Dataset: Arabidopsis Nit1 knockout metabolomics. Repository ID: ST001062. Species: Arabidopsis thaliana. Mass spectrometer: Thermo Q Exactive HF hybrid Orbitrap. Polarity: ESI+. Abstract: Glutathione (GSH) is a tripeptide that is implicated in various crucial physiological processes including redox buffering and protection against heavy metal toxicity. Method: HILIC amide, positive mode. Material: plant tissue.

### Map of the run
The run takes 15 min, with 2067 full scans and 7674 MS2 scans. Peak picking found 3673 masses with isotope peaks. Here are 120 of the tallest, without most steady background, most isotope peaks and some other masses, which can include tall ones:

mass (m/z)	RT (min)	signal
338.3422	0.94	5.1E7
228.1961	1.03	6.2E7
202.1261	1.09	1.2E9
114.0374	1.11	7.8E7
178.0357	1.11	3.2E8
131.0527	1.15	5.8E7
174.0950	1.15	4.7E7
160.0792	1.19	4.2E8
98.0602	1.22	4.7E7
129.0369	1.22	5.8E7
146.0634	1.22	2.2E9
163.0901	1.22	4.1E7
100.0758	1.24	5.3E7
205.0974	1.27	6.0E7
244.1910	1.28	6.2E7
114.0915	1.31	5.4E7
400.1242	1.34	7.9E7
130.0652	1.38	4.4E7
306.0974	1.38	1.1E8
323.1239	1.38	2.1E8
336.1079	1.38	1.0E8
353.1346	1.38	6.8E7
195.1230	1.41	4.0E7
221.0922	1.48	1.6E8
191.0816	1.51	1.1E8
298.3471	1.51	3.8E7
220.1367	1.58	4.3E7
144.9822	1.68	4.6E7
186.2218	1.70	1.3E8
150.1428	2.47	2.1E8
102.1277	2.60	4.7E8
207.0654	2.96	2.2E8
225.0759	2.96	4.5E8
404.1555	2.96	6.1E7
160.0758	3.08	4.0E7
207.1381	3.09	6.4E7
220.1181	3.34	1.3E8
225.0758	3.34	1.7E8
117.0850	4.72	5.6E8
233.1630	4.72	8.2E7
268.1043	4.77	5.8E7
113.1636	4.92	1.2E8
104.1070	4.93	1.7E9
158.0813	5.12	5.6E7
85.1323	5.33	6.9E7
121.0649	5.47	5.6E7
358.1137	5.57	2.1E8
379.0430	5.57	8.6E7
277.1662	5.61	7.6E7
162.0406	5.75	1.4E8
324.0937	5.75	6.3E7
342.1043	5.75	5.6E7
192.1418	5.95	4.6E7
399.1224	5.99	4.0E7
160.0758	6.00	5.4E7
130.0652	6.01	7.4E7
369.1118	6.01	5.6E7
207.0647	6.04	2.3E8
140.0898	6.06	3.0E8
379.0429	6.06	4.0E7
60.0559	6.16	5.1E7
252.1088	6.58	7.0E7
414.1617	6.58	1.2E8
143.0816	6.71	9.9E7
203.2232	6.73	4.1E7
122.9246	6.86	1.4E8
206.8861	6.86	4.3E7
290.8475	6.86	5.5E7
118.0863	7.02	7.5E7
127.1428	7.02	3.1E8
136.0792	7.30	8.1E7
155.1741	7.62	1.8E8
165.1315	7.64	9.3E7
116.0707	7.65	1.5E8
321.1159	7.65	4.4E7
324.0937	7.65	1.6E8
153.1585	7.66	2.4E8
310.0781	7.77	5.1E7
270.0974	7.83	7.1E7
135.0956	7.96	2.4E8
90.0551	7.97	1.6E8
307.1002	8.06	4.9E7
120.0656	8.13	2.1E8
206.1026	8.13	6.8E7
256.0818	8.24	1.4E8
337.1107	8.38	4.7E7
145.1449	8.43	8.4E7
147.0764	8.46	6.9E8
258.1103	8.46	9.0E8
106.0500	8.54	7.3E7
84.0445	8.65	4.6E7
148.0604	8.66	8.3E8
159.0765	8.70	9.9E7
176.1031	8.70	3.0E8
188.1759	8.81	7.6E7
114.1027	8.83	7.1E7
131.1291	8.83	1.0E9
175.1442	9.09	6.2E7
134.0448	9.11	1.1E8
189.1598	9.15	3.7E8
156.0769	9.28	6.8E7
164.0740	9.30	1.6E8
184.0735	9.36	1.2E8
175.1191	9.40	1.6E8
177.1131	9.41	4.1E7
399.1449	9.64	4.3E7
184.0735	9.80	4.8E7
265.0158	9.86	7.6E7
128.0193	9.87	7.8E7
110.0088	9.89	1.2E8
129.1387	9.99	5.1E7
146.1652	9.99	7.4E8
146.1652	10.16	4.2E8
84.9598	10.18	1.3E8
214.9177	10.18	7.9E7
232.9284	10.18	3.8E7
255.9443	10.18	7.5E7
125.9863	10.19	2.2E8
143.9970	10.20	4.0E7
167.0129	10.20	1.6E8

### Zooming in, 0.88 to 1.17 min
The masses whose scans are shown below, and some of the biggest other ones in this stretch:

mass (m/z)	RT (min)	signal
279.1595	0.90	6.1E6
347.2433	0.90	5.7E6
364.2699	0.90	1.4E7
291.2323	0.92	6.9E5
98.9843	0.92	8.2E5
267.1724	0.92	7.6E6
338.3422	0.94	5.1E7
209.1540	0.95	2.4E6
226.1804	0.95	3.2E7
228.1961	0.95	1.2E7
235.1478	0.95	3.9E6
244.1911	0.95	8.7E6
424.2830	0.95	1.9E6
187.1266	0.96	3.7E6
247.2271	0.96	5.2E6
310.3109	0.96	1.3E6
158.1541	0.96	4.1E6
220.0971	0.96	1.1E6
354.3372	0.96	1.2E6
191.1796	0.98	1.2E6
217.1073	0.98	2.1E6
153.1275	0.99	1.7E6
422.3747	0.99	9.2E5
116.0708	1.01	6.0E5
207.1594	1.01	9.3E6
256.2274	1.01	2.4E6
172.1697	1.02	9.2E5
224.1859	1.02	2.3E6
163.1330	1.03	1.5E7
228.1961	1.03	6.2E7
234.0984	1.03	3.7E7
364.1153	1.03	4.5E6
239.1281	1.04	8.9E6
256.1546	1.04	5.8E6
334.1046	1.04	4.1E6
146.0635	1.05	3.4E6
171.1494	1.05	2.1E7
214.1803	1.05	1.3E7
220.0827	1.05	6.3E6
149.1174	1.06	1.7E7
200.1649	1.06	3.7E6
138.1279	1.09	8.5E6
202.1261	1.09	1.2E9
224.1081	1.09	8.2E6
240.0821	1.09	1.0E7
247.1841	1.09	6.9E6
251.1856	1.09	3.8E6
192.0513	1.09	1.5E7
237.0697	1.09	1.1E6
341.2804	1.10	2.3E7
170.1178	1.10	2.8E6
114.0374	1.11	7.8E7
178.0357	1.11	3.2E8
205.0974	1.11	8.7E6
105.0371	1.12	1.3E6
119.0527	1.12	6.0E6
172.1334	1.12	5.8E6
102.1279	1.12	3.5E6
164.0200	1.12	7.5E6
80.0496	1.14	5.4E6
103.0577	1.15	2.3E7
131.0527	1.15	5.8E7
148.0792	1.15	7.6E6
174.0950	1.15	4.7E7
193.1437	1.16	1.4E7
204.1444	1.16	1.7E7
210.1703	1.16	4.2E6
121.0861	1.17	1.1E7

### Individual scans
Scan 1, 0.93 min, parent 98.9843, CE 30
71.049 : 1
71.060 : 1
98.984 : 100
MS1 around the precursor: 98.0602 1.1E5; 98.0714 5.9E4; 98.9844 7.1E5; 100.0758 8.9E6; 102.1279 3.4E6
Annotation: Ion formula H4O4P+; adduct and structure open. Possibly formed in the source.

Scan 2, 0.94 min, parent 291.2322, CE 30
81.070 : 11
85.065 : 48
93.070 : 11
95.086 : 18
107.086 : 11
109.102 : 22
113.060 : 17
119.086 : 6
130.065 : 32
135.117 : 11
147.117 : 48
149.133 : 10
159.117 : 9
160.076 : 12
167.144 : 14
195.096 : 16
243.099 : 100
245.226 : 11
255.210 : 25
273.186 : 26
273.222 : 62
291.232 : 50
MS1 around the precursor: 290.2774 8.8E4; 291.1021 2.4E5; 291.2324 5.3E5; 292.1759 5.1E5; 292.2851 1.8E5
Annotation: Likely formula C19H30O2 ([M+H]+, ion C19H31O2+). (p = 0.77).
Chance of each structure for C19H30O2 [M+H]+:
- androst-5-en-3beta,17beta-diol, CC12CCC(O)CC1=CCC1C2CCC2(C)C(O)CCC12 0.15
- something else 0.85
Fragment ions:
- 291.232 C19H31O2+ precursor
- 273.222 C19H29O+ (loss of H2O)
- 255.210 C19H27+ (loss of 2 H2O)
- 245.226 C18H29+ (loss of CH2O2)
- 167.144 C11H19O+ (loss of C8H12O)
- 159.117 C12H15+ (loss of C7H16O2)
- 149.133 C11H17+ (loss of C8H14O2)
- 147.117 C11H15+ (loss of C8H16O2)
- 135.117 C10H15+ (loss of C9H16O2)
- 119.086 C9H11+ (loss of C10H20O2)
- 113.060 C6H9O2+ (loss of C13H22)
- 109.102 C8H13+ (loss of C11H18O2)
- 107.086 C8H11+ (loss of C11H20O2)
- 95.086 C7H11+ (loss of C12H20O2)
- 93.070 C7H9+ (loss of C12H22O2)
- 85.065 C5H9O+
- 81.070 C6H9+

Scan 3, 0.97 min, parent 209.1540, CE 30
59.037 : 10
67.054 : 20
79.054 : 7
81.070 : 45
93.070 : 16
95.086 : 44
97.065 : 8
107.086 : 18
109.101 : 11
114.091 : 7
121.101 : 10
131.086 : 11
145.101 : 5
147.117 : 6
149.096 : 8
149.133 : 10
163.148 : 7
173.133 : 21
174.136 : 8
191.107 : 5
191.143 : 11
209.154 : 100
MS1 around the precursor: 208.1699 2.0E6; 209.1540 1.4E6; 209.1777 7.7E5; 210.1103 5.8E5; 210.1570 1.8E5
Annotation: Ion formula C13H21O2+; adduct and structure open. (p = 1.00).
Fragment ions:
- 209.154 C13H21O2+ precursor
- 191.143 C13H19O+ (loss of H2O)
- 173.133 C13H17+ (loss of 2 H2O)
- 163.148 C12H19+ (loss of CH2O2)
- 149.133 C11H17+ (loss of C2H4O2)
- 149.096 C10H13O+ (loss of C3H8O)
- 147.117 C11H15+ (loss of C2H6O2)
- 145.101 C11H13+
- 131.086 C10H11+
- 121.101 C9H13+ (loss of C4H8O2)
- 109.101 C8H13+ (loss of C5H8O2)
- 107.086 C8H11+ (loss of C5H10O2)
- 97.065 C6H9O+ (loss of C7H12O)
- 95.086 C7H11+ (loss of C6H10O2)
- 93.070 C7H9+ (loss of C6H12O2)
- 81.070 C6H9+ (loss of C7H12O2)
- 79.054 C6H7+ (loss of C7H14O2)
- 67.054 C5H7+ (loss of C8H14O2)

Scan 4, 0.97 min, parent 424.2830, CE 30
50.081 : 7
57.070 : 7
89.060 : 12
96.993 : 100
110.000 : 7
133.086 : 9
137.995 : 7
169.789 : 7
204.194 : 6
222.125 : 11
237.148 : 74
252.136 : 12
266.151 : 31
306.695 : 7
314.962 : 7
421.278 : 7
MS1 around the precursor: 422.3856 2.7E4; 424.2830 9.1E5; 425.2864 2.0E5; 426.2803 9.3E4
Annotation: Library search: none. Ranked ion formulas (unconfirmed): C20H43NO6P+, score 0.40. By mass alone: 133.086 C6H13O3+, 89.060 C4H9O2+, 57.070 C4H9+.

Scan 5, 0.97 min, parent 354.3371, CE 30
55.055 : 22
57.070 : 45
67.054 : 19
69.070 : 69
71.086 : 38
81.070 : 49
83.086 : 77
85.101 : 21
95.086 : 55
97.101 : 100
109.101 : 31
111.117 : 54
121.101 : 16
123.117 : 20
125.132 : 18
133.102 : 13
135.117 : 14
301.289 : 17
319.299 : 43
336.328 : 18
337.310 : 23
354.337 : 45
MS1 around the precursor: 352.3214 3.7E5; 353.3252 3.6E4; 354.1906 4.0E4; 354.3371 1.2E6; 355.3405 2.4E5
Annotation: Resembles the [M+H]+ spectrum of FA 22:1 amide (m/z 338.3417); the precursor differs by +O. Formula C22H43NO2, [M+H]+. Reads as an extra oxygen (hydroxylated or oxidized form). The scaffold is a hypothesis.
Fragment ions:
- 354.337 C22H44NO2+ precursor
- 337.310 C22H41O2+ (loss of NH3)
- 319.299 C22H39O+ (loss of H2O + NH3)
- 135.117 C10H15+
- 125.132 C9H17+
- 123.117 C9H15+
- 121.101 C9H13+
- 111.117 C8H15+
- 109.101 C8H13+
- 97.101 C7H13+
- 95.086 C7H11+
- 85.101 C6H13+
- 83.086 C6H11+
- 81.070 C6H9+
- 71.086 C5H11+
- 69.070 C5H9+
- 67.054 C5H7+
- 57.070 C4H9+
- 55.055 C4H7+

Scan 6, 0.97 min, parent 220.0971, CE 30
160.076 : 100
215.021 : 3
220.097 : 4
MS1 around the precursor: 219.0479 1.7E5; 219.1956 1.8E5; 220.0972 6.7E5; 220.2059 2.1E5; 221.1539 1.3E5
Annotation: Ion formula probably C12H14NO3+. (p = 0.89).
Fragment ions:
- 220.097 C12H14NO3+ precursor
- 160.076 C10H10NO+ (loss of C2H4O2)

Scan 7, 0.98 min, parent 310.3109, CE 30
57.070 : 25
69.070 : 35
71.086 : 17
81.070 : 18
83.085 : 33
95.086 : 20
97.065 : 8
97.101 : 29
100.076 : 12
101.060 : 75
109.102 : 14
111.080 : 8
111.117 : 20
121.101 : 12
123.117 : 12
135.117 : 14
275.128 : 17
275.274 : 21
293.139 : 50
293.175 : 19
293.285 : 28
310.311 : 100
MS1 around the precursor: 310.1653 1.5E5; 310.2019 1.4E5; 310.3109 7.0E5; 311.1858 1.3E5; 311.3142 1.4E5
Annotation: Ion formula probably C20H40NO+. (p = 0.83).
Fragment ions:
- 310.311 C20H40NO+ precursor
- 275.274 C20H35+ (loss of H2O + NH3)
- 135.117 C10H15+
- 123.117 C9H15+ (loss of C11H25NO)
- 121.101 C9H13+
- 111.117 C8H15+ (loss of C12H25NO)
- 111.080 C7H11O+ (loss of C13H29N)
- 109.102 C8H13+
- 100.076 C5H10NO+
- 97.101 C7H13+
- 97.065 C6H9O+
- 95.086 C7H11+
- 83.085 C6H11+
- 81.070 C6H9+
- 71.086 C5H11+
- 69.070 C5H9+
- 57.070 C4H9+

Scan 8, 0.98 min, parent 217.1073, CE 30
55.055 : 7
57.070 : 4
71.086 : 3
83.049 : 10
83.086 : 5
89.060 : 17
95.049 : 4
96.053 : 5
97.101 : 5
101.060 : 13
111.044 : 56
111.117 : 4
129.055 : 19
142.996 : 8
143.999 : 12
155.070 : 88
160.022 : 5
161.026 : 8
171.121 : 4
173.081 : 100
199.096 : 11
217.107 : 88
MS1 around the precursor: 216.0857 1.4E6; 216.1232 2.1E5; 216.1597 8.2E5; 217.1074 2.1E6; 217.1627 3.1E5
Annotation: [M+H]+ of C10H16O5; best candidate, uncertain: Lactone G (AA-DEG), O=C1CCCCC(=O)OCCOCCO1. (p = 0.61).
Chance of each structure for C10H16O5 [M+H]+:
- Lactone G (AA-DEG), O=C1CCCCC(=O)OCCOCCO1 0.61
- something else 0.39
Fragment ions:
- 217.107 C10H17O5+ precursor
- 199.096 C10H15O4+ (loss of H2O)
- 173.081 C8H13O4+ (loss of C2H4O)
- 155.070 C8H11O3+ (loss of C2H6O2)
- 129.055 C6H9O3+ (loss of C4H8O2)
- 111.117 C8H15+ (loss of C2H2O5)
- 111.044 C6H7O2+ (loss of C4H10O3)
- 101.060 C5H9O2+ (loss of C5H8O3)
- 97.101 C7H13+ (loss of C3H4O5)
- 89.060 C4H9O2+ (loss of C6H8O3)
- 83.086 C6H11+ (loss of C4H6O5)
- 83.049 C5H7O+ (loss of C5H10O4)
- 57.070 C4H9+ (loss of C6H8O5)
- 55.055 C4H7+ (loss of C6H10O5)

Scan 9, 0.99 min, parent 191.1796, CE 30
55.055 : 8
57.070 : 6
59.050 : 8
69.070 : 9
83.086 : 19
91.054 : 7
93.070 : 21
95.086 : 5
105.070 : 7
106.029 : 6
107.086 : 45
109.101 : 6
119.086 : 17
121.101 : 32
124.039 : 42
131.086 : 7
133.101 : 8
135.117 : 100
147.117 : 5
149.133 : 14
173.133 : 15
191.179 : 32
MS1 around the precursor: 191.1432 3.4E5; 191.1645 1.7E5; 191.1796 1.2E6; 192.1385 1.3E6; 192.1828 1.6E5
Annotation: Ion formula C14H23+; adduct and structure open. Possibly formed in the source. (p = 1.00).
Fragment ions:
- 191.179 C14H23+ precursor
- 149.133 C11H17+ (loss of C3H6)
- 147.117 C11H15+ (loss of C3H8)
- 135.117 C10H15+ (loss of C4H8)
- 133.101 C10H13+ (loss of C4H10)
- 121.101 C9H13+ (loss of C5H10)
- 119.086 C9H11+ (loss of C5H12)
- 109.101 C8H13+ (loss of C6H10)
- 107.086 C8H11+ (loss of C6H12)
- 105.070 C8H9+ (loss of C6H14)
- 95.086 C7H11+ (loss of C7H12)
- 93.070 C7H9+ (loss of C7H14)
- 91.054 C7H7+ (loss of C7H16)
- 83.086 C6H11+ (loss of C8H12)
- 69.070 C5H9+ (loss of C9H14)
- 57.070 C4H9+ (loss of C10H14)
- 55.055 C4H7+ (loss of C10H16)

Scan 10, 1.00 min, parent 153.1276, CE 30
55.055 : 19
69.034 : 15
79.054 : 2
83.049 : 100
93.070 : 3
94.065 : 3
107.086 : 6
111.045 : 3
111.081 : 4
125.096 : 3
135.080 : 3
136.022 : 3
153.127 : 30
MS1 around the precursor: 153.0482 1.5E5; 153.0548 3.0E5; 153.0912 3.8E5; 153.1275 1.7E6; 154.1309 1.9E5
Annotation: Ion formula C10H17O+; adduct and structure open. (p = 1.00).
Fragment ions:
- 153.127 C10H17O+ precursor
- 107.086 C8H11+ (loss of C2H6O)
- 83.049 C5H7O+ (loss of C5H10)
- 69.034 C4H5O+ (loss of C6H12)
- 55.055 C4H7+ (loss of C6H10O)

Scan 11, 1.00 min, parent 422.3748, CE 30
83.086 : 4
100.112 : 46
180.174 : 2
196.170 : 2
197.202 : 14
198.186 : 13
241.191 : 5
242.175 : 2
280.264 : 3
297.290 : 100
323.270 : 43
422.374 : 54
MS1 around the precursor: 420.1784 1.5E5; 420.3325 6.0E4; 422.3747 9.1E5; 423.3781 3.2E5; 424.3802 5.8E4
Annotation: Likely formula C25H47N3O2 ([M+H]+, ion C25H48N3O2+). (p = 0.98).
Chance of each structure for C25H47N3O2 [M+H]+:
- O=C(CCCCCCCCCCCNC(=O)NC1CCCCC1)NC1CCCCC1 (in silico) 0.23
- something else 0.77
Fragment ions:
- 422.374 C25H48N3O2+ precursor
- 323.270 C19H35N2O2+ (loss of C6H13N)
- 297.290 C18H37N2O+ (loss of C7H11NO)
- 241.191 C13H25N2O2+ (loss of C12H23N)
- 198.186 C12H24NO+
- 197.202 C12H25N2+
- 100.112 C6H14N+

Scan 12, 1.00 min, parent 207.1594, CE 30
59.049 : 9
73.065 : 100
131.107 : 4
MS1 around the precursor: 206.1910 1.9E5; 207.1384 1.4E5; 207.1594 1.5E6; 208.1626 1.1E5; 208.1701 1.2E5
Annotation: Likely formula C10H22O4 ([M+H]+, ion C10H23O4+). (p = 0.99). Class: Organooxygen compounds.
Chance of each structure for C10H22O4 [M+H]+:
- COCC(C)OCC(C)OCC(C)O 0.44
- 2-[2-(2-methoxypropoxy)propoxy]propan-1-ol, COC(C)COC(C)COC(C)CO 0.04
- something else 0.52
Fragment ions:
- 73.065 C4H9O+ (loss of C6H14O3)
- 59.049 C3H7O+ (loss of C7H16O3)

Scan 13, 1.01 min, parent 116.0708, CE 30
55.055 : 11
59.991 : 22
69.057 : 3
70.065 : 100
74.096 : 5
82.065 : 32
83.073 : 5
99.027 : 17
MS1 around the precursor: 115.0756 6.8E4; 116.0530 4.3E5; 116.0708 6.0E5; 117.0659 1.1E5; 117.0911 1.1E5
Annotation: Likely formula C5H9NO2 ([M+H]+, ion C5H10NO2+). (p = 0.97). Class: Carboxylic acids and derivatives.
Chance of each structure for C5H9NO2 [M+H]+:
- Proline, O=C(O)C1CCCN1 0.49
- something else 0.51
Fragment ions:
- 70.065 C4H8N+ (loss of CH2O2)
- 55.055 C4H7+ (loss of CH3NO2)

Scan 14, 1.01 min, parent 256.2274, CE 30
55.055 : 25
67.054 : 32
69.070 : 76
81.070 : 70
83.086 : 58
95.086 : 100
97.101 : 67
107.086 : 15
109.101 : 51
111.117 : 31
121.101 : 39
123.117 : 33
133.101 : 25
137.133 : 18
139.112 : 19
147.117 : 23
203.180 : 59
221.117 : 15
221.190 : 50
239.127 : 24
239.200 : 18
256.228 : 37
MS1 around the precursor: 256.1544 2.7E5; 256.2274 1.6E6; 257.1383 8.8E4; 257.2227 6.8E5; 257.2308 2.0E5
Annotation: Ion formula C15H30NO2+; adduct and structure open. (p = 1.00).
Fragment ions:
- 256.228 C15H30NO2+ precursor
- 239.200 C15H27O2+ (loss of NH3)
- 221.190 C15H25O+ (loss of H2O + NH3)
- 203.180 C15H23+ (loss of 2 H2O + NH3)
- 139.112 C9H15O+ (loss of C6H15NO)
- 137.133 C10H17+ (loss of C5H13NO2)
- 133.101 C10H13+
- 123.117 C9H15+ (loss of C6H15NO2)
- 121.101 C9H13+
- 111.117 C8H15+ (loss of C7H15NO2)
- 109.101 C8H13+ (loss of C7H17NO2)
- 107.086 C8H11+
- 97.101 C7H13+ (loss of C8H17NO2)
- 95.086 C7H11+ (loss of C8H19NO2)
- 83.086 C6H11+ (loss of C9H19NO2)
- 81.070 C6H9+ (loss of C9H21NO2)
- 69.070 C5H9+ (loss of C10H21NO2)
- 67.054 C5H7+ (loss of C10H23NO2)
- 55.055 C4H7+

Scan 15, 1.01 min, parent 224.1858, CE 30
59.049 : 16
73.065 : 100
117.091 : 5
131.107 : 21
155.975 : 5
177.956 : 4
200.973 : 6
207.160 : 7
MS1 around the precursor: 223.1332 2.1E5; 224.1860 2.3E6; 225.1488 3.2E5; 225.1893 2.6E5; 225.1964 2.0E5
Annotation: Elutes with scan 12, and together they fit one molecule, C10H22O4, as [M+H]+ there and [M+NH4]+ here. That would make the ion C10H26NO4+.
Chance of each structure for C10H22O4 [M+NH4]+:
- COCC(C)OCC(C)OCC(C)O 0.25
- something else 0.75
Fragment ions:
- 207.160 C10H23O4+ (loss of NH3)
- 131.107 C7H15O2+
- 117.091 C6H13O2+
- 73.065 C4H9O+
- 59.049 C3H7O+

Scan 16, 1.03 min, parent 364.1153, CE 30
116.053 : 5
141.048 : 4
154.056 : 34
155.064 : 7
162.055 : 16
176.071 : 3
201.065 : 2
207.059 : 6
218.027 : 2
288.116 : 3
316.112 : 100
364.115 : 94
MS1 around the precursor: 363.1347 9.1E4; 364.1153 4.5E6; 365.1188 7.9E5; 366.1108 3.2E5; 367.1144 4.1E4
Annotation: Likely formula C17H21N3O2S2 ([M+H]+, ion C17H22N3O2S2+). (p = 0.92).
Fragment ions:
- 364.115 C17H22N3O2S2+ precursor
- 316.112 C16H18N3O2S+ (loss of CH4S)
- 207.059 C10H11N2OS+ (loss of C7H11NOS)
- 162.055 C9H8NO2+
- 155.064 C7H11N2S+
- 154.056 C7H10N2S+•
- 116.053 C5H10NS+

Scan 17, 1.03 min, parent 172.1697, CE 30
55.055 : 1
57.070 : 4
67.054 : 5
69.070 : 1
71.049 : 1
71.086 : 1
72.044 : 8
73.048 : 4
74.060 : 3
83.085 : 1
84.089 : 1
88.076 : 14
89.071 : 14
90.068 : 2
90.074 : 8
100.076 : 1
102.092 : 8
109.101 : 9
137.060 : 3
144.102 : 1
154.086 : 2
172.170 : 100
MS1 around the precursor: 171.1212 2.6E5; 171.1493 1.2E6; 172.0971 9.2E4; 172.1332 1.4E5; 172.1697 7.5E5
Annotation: Likely formula C10H21NO ([M+H]+, ion C10H22NO+). (p = 0.93).
Chance of each structure for C10H21NO [M+H]+:
- Decanamide, CCCCCCCCCC(N)=O 0.32
- something else 0.68
Fragment ions:
- 172.170 C10H22NO+ precursor
- 109.101 C8H13+
- 102.092 C5H12NO+ (loss of C5H10)
- 100.076 C5H10NO+ (loss of C5H12)
- 88.076 C4H10NO+ (loss of C6H12)
- 83.085 C6H11+ (loss of C4H11NO)
- 74.060 C3H8NO+ (loss of C7H14)
- 72.044 C3H6NO+ (loss of C7H16)
- 71.086 C5H11+ (loss of C5H11NO)
- 71.049 C4H7O+ (loss of C6H15N)
- 69.070 C5H9+ (loss of C5H13NO)
- 67.054 C5H7+
- 57.070 C4H9+ (loss of C6H13NO)
- 55.055 C4H7+ (loss of C6H15NO)

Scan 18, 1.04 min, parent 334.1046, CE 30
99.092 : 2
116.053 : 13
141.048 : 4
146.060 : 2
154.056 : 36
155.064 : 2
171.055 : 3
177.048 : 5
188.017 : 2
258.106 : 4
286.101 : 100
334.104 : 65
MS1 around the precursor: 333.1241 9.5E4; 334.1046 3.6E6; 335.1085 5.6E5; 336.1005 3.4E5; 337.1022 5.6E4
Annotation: Likely formula C16H19N3OS2 ([M+H]+, ion C16H20N3OS2+). (p = 0.96).
Fragment ions:
- 334.104 C16H20N3OS2+ precursor
- 286.101 C15H16N3OS+ (loss of CH4S)
- 258.106 C14H16N3S+ (loss of C2H4OS)
- 177.048 C9H9N2S+ (loss of C7H11NOS)
- 154.056 C7H10N2S+•
- 116.053 C5H10NS+

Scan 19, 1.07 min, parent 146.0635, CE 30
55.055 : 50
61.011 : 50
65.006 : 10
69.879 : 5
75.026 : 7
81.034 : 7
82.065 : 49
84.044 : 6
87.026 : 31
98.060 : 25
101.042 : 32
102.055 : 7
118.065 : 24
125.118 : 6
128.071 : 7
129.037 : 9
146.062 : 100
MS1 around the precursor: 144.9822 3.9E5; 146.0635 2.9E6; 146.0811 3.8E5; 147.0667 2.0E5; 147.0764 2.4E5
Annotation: Ion formula C6H12NOS+; adduct and structure open. (p = 1.00). Class: Sulfoxides.
Fragment ions:
- 146.062 C6H12NOS+ precursor
- 129.037 C6H9OS+ (loss of NH3)
- 101.042 C5H9S+ (loss of CH3NO)
- 98.060 C5H8NO+ (loss of CH4S)
- 87.026 C4H7S+ (loss of C2H5NO)
- 84.044 C4H6NO+ (loss of C2H6S)
- 82.065 C5H8N+ (loss of CH4OS)
- 81.034 C5H5O+
- 75.026 C3H7S+ (loss of C3H5NO)
- 65.006 CH5OS+ (loss of C5H7N)
- 61.011 C2H5S+ (loss of C4H7NO)
- 55.055 C4H7+ (loss of C2H5NOS)

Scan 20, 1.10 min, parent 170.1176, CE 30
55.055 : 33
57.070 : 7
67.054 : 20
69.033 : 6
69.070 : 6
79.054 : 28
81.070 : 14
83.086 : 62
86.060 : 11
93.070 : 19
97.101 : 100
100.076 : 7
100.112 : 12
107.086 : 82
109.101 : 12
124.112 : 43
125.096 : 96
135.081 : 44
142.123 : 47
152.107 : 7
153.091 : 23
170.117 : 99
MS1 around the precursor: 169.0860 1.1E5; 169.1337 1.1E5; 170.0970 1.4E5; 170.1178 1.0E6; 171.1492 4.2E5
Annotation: Ion formula C9H16NO2+; adduct and structure open. (p = 1.00).
Fragment ions:
- 170.117 C9H16NO2+ precursor
- 153.091 C9H13O2+ (loss of NH3)
- 152.107 C9H14NO+ (loss of H2O)
- 142.123 C8H16NO+ (loss of CO)
- 135.081 C9H11O+ (loss of H2O + NH3)
- 125.096 C8H13O+ (loss of CH3NO)
- 124.112 C8H14N+ (loss of CH2O2)
- 109.101 C8H13+ (loss of CH3NO2)
- 107.086 C8H11+ (loss of CH5NO2)
- 100.112 C6H14N+ (loss of C3H2O2)
- 100.076 C5H10NO+ (loss of C4H6O)
- 97.101 C7H13+ (loss of C2H3NO2)
- 93.070 C7H9+ (loss of C2H7NO2)
- 86.060 C4H8NO+ (loss of C5H8O)
- 83.086 C6H11+ (loss of C3H5NO2)
- 81.070 C6H9+ (loss of C3H7NO2)
- 79.054 C6H7+ (loss of C3H9NO2)
- 69.070 C5H9+ (loss of C4H7NO2)
- 69.033 C4H5O+ (loss of C5H11NO)
- 67.054 C5H7+ (loss of C4H9NO2)
- 57.070 C4H9+ (loss of C5H7NO2)
- 55.055 C4H7+ (loss of C5H9NO2)

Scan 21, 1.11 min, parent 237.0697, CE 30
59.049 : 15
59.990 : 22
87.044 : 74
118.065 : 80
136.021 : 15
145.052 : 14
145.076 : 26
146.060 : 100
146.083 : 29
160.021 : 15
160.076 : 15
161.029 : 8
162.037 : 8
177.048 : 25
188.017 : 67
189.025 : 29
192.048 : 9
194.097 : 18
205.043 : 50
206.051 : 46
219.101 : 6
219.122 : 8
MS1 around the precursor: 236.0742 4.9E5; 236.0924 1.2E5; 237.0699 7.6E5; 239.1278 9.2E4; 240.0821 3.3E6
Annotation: Likely formula C11H12N2O2S ([M+H]+, ion C11H13N2O2S+). (p = 0.93).
Fragment ions:
- 206.051 C10H10N2OS+•
- 205.043 C10H9N2OS+ (loss of CH4O)
- 192.048 C10H10NOS+ (loss of CH3NO)
- 189.025 C10H7NOS+•
- 188.017 C10H6NOS+
- 177.048 C9H9N2S+ (loss of C2H4O2)
- 162.037 C9H8NS+ (loss of C2H5NO2)
- 160.076 C10H10NO+ (loss of CH3NOS)
- 160.021 C9H6NS+ (loss of C2H7NO2)
- 146.083 C9H10N2+•
- 146.060 C9H8NO+ (loss of C2H5NOS)
- 145.076 C9H9N2+ (loss of C2H4O2S)
- 145.052 C9H7NO+•
- 136.021 C7H6NS+ (loss of C4H7NO2)
- 118.065 C8H8N+ (loss of C3H5NO2S)
- 87.044 C4H7O2+ (loss of C7H6N2S)
- 59.990 CH2NS+ (loss of C10H11NO2)
- 59.049 C3H7O+ (loss of C8H6N2OS)

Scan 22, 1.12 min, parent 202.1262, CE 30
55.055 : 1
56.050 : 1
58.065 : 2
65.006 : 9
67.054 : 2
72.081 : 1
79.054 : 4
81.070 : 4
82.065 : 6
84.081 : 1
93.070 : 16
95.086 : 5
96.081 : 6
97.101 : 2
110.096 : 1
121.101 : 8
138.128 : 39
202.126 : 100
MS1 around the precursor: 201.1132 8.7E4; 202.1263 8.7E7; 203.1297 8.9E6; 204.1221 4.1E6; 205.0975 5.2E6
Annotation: Level 2: 9-methanesulfinylnonanenitrile | C10H19NOS | [M+H]+ | S(C)(=O)CCCCCCCCC#N. Class: Organosulfur compounds / Sulfoxides.
Fragment ions:
- 202.126 C10H20NOS+ precursor
- 138.128 C9H16N+ (loss of CH4OS)
- 121.101 C9H13+
- 96.081 C6H10N+ (loss of C4H10OS)
- 95.086 C7H11+ (loss of C3H9NOS)
- 93.070 C7H9+
- 82.065 C5H8N+ (loss of C5H12OS)
- 81.070 C6H9+ (loss of C4H11NOS)
- 79.054 C6H7+

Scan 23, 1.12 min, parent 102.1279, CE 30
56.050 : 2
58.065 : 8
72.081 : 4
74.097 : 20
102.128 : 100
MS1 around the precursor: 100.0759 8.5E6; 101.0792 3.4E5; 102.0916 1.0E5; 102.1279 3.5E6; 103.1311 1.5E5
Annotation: Likely formula C6H15N ([M+H]+, ion C6H16N+). (p = 0.92). Class: Organonitrogen compounds.
Chance of each structure for C6H15N [M+H]+:
- Triethylamine, CCN(CC)CC 0.45
- something else 0.55
Fragment ions:
- 102.128 C6H16N+ precursor
- 74.097 C4H12N+ (loss of C2H4)
- 72.081 C4H10N+ (loss of C2H6)
- 58.065 C3H8N+ (loss of C3H8)

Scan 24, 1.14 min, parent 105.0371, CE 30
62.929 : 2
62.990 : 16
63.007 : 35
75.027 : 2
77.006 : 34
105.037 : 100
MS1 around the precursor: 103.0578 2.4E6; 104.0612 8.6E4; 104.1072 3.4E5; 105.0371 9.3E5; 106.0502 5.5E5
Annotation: Ion formula probably C4H9OS+. Possibly formed in the source. (p = 0.78).
Fragment ions:
- 105.037 C4H9OS+ precursor
- 77.006 C2H5OS+ (loss of C2H4)
- 75.027 C3H7S+ (loss of CH2O)
- 62.990 CH3OS+ (loss of C3H6)

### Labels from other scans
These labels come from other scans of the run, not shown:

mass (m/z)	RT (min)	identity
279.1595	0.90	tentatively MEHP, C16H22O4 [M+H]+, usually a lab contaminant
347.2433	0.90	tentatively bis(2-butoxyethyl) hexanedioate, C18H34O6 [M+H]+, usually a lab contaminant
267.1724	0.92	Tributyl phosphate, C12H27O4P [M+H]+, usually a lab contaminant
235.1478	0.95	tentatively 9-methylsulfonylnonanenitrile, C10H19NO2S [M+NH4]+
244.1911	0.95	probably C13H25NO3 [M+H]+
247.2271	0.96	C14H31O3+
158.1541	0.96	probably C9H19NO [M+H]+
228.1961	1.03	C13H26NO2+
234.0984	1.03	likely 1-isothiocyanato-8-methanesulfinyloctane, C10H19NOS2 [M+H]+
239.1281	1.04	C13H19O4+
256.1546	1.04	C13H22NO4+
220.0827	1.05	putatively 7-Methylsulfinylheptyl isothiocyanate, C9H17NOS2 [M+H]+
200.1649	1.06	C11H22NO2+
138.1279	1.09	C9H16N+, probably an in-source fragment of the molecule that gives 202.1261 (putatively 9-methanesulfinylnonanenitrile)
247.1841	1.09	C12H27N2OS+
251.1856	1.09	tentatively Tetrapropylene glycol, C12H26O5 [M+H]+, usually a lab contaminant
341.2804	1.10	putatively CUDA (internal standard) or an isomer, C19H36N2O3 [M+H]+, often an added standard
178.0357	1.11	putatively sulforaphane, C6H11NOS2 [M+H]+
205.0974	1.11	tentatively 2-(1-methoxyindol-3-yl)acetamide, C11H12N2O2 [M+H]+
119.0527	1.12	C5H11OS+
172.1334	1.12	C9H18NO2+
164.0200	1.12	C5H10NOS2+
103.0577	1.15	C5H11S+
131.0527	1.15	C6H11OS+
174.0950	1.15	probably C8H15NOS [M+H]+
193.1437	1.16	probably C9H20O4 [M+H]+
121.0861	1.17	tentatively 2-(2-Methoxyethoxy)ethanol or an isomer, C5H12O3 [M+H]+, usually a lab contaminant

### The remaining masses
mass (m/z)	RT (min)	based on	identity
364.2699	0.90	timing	probably [M+NH4]+ of the molecule that gives 347.2433 (tentatively bis(2-butoxyethyl) hexanedioate), usually a lab contaminant
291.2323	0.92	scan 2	probably C19H30O2 [M+H]+
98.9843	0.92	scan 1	probably H4O4P+
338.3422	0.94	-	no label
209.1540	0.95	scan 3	C13H21O2+
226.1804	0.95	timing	probably [M+H-H2O]+ of the molecule that gives 244.1911 (C13H25NO3)
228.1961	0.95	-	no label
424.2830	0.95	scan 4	no label
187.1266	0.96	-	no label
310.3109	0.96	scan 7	tentatively C20H40NO+
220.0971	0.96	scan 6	tentatively C12H14NO3+
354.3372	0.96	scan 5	probably C22H43NO2 [M+H]+
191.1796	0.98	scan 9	C14H23+
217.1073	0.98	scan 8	tentatively Lactone G (AA-DEG), C10H16O5 [M+H]+, usually a lab contaminant
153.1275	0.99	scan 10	C10H17O+
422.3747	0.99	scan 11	probably C25H47N3O2 [M+H]+
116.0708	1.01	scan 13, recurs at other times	probably C5H9NO2 [M+H]+ (perhaps background, or a peak's tail)
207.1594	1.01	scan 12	probably C10H22O4 [M+H]+
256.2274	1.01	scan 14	C15H30NO2+
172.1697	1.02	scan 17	probably C10H21NO [M+H]+
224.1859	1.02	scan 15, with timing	probably [M+NH4]+ of the molecule that gives 207.1594 (C10H22O4)
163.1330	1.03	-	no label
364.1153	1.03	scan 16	probably C17H21N3O2S2 [M+H]+
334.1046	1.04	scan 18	probably C16H19N3OS2 [M+H]+
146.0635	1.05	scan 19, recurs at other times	C6H12NOS+ (perhaps background, or a peak's tail)
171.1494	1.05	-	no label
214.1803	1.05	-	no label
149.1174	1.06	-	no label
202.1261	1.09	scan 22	putatively 9-methanesulfinylnonanenitrile, C10H19NOS [M+H]+
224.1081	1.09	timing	probably [M+Na]+ of the molecule that gives 202.1261 (putatively 9-methanesulfinylnonanenitrile)
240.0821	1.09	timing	probably [M+K]+ of the molecule that gives 202.1261 (putatively 9-methanesulfinylnonanenitrile)
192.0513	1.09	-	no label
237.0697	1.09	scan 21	probably C11H12N2O2S [M+H]+
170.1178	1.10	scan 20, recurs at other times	C9H16NO2+ (perhaps background, or a peak's tail)
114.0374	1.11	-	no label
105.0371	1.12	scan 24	tentatively C4H9OS+
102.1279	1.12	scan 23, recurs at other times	probably C6H15N [M+H]+ (perhaps background, or a peak's tail)
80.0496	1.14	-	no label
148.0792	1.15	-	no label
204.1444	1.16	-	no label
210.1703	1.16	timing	probably [M+NH4]+ of the molecule that gives 193.1437 (C9H20O4)

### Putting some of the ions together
- At 0.90 min, 2 masses probably come from one molecule, tentatively bis(2-butoxyethyl) hexanedioate (C18H34O6), usually a lab contaminant: 347.2433 [M+H]+ and 364.2699 [M+NH4]+.
- At 0.95 min, 2 masses probably come from one molecule, C13H25NO3: 244.1911 [M+H]+ and 226.1804 [M+H-H2O]+.
- At 1.01 min, 2 masses probably come from one molecule, C10H22O4: 207.1594 [M+H]+ and 224.1859 [M+NH4]+.
- At 1.09 min, 4 masses probably come from one molecule, putatively 9-methanesulfinylnonanenitrile (C10H19NOS): 202.1261 [M+H]+, 224.1081 [M+Na]+, 240.0821 [M+K]+ and 138.1279 fragment.
- At 1.16 min, 2 masses probably come from one molecule, C9H20O4: 193.1437 [M+H]+ and 210.1703 [M+NH4]+.